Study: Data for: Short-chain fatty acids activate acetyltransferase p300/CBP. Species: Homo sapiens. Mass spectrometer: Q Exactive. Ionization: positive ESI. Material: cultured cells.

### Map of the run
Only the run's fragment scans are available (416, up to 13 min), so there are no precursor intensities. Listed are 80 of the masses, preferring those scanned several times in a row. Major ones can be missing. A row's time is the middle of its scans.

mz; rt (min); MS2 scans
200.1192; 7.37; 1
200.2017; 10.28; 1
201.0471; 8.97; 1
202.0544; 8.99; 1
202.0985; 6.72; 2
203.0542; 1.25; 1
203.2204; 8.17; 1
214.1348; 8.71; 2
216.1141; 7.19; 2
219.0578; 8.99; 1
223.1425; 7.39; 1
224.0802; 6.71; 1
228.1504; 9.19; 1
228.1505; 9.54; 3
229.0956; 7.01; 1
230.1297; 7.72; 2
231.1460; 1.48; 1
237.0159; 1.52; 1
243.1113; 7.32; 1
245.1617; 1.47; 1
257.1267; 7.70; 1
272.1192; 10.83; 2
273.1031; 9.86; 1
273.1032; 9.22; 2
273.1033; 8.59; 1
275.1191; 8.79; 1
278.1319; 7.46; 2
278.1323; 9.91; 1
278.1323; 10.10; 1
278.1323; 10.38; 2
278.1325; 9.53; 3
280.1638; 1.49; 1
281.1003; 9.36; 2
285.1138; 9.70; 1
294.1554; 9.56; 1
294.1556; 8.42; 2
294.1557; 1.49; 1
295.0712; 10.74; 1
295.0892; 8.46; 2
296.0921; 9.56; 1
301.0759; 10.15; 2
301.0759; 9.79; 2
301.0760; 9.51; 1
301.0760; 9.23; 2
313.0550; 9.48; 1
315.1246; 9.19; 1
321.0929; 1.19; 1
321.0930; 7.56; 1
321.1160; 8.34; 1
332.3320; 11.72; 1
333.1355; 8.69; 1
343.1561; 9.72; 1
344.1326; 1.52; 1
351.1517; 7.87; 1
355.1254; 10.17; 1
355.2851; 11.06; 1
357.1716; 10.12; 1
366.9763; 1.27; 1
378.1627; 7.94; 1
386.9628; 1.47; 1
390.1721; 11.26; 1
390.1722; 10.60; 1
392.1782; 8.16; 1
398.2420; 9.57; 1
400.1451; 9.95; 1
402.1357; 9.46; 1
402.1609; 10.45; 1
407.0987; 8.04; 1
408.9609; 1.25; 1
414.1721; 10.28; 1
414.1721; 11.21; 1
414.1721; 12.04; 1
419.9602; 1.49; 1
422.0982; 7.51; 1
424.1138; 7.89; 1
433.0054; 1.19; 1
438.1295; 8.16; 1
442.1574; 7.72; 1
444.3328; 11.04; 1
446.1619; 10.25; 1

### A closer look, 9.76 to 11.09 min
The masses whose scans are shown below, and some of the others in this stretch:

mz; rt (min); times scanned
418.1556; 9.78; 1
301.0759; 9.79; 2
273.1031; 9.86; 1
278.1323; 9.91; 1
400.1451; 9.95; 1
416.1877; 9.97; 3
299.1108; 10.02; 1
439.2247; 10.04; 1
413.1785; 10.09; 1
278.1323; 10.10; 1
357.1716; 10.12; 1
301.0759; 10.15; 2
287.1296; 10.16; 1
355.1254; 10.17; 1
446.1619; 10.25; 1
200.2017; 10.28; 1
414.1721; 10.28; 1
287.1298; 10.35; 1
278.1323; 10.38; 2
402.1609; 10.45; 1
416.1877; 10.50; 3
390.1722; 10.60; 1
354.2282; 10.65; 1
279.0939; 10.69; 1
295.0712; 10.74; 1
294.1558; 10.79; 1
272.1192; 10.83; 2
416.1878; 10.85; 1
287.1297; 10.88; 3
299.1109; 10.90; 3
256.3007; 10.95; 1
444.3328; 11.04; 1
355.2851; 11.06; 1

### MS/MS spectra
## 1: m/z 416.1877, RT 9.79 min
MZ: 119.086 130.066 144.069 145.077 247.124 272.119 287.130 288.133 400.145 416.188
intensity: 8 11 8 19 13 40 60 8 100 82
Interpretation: Fragments with one fitting formula: 145.077 C9H9N2+, 130.066 C9H8N+, 119.086 C9H11+.

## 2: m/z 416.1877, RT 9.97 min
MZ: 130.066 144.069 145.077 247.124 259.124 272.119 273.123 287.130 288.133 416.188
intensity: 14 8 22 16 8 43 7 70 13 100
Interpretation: Fragments with one fitting formula: 145.077 C9H9N2+, 130.066 C9H8N+. Commonly read as 130.066 (indole methylene), though other structures fit.

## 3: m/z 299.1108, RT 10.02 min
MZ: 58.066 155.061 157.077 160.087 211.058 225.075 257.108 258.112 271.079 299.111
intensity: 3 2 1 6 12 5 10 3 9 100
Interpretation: Likely Triethyl citrate, CCOC(=O)CC(O)(CC(=O)OCC)C(=O)OCC (C12H20O7, [M+Na]+).

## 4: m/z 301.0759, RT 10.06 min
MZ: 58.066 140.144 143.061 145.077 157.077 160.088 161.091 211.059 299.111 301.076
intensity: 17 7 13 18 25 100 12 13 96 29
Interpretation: Tentative composition C18H15NaOP+. This ion alone may not settle the call.

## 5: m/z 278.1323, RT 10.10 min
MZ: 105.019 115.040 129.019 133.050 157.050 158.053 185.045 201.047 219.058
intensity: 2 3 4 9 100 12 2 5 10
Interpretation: Likely Triethyl citrate, CCOC(=O)CC(O)(CC(=O)OCC)C(=O)OCC (C12H20O7, [M+H]+). What was isolated is the M+1 isotope of that ion.

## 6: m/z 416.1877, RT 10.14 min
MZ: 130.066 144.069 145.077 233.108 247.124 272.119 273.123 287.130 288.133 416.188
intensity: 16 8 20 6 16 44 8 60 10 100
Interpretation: Fragments with one fitting formula: 145.077 C9H9N2+, 130.066 C9H8N+. Commonly read as 130.066 (indole methylene), though other structures fit.

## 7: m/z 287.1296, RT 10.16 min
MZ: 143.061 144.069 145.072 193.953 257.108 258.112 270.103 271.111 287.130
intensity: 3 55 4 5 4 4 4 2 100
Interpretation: Tentative composition C18H15N4+.
Peaks: m/z 143.061 C9H7N2+ (loss of C9H8N2); m/z 144.069 C9H8N2+•; m/z 287.130 C18H15N4+ precursor

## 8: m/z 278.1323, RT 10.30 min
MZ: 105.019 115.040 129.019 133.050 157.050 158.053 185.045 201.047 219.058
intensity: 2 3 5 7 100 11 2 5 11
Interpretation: Likely Triethyl citrate, CCOC(=O)CC(O)(CC(=O)OCC)C(=O)OCC (C12H20O7, [M+H]+). What was isolated is the M+1 isotope of that ion.

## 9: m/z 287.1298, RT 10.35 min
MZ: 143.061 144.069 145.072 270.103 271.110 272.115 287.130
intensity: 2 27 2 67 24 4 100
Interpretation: Tentative composition C18H15N4+.
Peaks: m/z 144.069 C9H8N2+•; m/z 270.103 C18H12N3+ (loss of NH3); m/z 287.130 C18H15N4+ precursor
Chance of each structure for C18H14N4 [M+H]+: Nc1ccc(-c2ccc(N)c3cccnc23)c2ncccc12 (in silico): 11%; something else: 89%

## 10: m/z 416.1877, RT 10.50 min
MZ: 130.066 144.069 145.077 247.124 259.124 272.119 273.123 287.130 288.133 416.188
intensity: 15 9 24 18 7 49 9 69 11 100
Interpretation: Fragments with one fitting formula: 145.077 C9H9N2+, 130.066 C9H8N+. Commonly read as 130.066 (indole methylene), though other structures fit. Formula candidates: C27H22N5+ 0.10.

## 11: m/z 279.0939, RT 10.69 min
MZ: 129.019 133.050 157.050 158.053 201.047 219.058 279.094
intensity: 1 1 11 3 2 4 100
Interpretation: Tentative composition C18H16OP+.

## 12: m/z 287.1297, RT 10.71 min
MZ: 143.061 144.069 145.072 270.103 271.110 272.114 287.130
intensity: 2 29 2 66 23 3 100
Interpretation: Tentative composition C18H15N4+.
Peaks: m/z 144.069 C9H8N2+•; m/z 270.103 C18H12N3+ (loss of NH3); m/z 287.130 C18H15N4+ precursor
Chance of each structure for C18H14N4 [M+H]+: Nc1ccc(-c2ccc(N)c3cccnc23)c2ncccc12 (in silico): 11%; something else: 89%

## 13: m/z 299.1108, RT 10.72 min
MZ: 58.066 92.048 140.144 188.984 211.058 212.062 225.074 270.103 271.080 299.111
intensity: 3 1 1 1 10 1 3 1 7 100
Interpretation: Likely Triethyl citrate, CCOC(=O)CC(O)(CC(=O)OCC)C(=O)OCC (C12H20O7, [M+Na]+).
Peaks: m/z 211.058 C8H12NaO5+ (loss of C4H8O2); m/z 225.074 C9H14NaO5+ (loss of C3H6O2); m/z 271.080 C10H16NaO7+ (loss of C2H4); m/z 299.111 C12H20NaO7+ precursor
Chance of each structure for C12H20O7 [M+Na]+: Triethyl citrate, CCOC(=O)CC(O)(CC(=O)OCC)C(=O)OCC: 89%; something else: 11%

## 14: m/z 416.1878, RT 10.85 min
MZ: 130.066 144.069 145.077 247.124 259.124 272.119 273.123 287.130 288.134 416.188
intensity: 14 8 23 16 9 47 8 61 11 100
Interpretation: Fragments with one fitting formula: 145.077 C9H9N2+, 130.066 C9H8N+. Commonly read as 130.066 (indole methylene), though other structures fit.

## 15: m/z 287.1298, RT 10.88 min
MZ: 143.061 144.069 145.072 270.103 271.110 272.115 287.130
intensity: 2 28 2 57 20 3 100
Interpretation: Tentative composition C18H15N4+.
Peaks: m/z 144.069 C9H8N2+•; m/z 270.103 C18H12N3+ (loss of NH3); m/z 287.130 C18H15N4+ precursor
Chance of each structure for C18H14N4 [M+H]+: Nc1ccc(-c2ccc(N)c3cccnc23)c2ncccc12 (in silico): 11%; something else: 89%

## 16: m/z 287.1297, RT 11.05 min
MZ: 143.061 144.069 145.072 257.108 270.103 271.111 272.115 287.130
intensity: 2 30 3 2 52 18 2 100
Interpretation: Tentative composition C18H15N4+.
Peaks: m/z 144.069 C9H8N2+•; m/z 270.103 C18H12N3+ (loss of NH3); m/z 287.130 C18H15N4+ precursor

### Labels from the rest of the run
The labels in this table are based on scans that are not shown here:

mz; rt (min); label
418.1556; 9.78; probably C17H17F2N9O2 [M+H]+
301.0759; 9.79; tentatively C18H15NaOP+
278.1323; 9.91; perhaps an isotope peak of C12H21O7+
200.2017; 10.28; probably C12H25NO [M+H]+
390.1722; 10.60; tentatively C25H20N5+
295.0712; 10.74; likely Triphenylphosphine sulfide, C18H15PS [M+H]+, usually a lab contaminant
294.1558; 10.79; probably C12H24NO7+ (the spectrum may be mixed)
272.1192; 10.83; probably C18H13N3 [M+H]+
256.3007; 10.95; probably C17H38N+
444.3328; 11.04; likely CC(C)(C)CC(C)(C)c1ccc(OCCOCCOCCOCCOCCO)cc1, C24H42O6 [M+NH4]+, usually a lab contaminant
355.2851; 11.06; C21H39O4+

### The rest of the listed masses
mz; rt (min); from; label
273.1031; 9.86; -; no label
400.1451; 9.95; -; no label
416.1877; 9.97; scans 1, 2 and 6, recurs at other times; no label (perhaps background, or a peak's tail)
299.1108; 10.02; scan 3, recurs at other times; likely Triethyl citrate, C12H20O7 [M+Na]+, usually a lab contaminant (perhaps background, or a peak's tail)
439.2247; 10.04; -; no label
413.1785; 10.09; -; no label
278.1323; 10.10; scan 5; perhaps an isotope peak of C12H21O7+
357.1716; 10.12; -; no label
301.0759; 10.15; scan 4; tentatively C18H15NaOP+
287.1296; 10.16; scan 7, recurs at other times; tentatively C18H15N4+ (perhaps background, or a peak's tail)
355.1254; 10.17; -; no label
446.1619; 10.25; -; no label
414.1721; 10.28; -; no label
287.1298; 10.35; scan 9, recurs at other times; tentatively C18H15N4+ (perhaps background, or a peak's tail)
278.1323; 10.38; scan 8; perhaps an isotope peak of C12H21O7+
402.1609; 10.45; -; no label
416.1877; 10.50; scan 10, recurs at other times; no label (perhaps background, or a peak's tail)
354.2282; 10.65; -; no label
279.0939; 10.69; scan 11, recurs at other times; tentatively C18H16OP+ (perhaps background, or a peak's tail)
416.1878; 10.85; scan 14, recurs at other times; no label (perhaps background, or a peak's tail)
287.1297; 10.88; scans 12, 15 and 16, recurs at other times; tentatively C18H15N4+ (perhaps background, or a peak's tail)
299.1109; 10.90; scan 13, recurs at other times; likely Triethyl citrate, C12H20O7 [M+Na]+, usually a lab contaminant (perhaps background, or a peak's tail)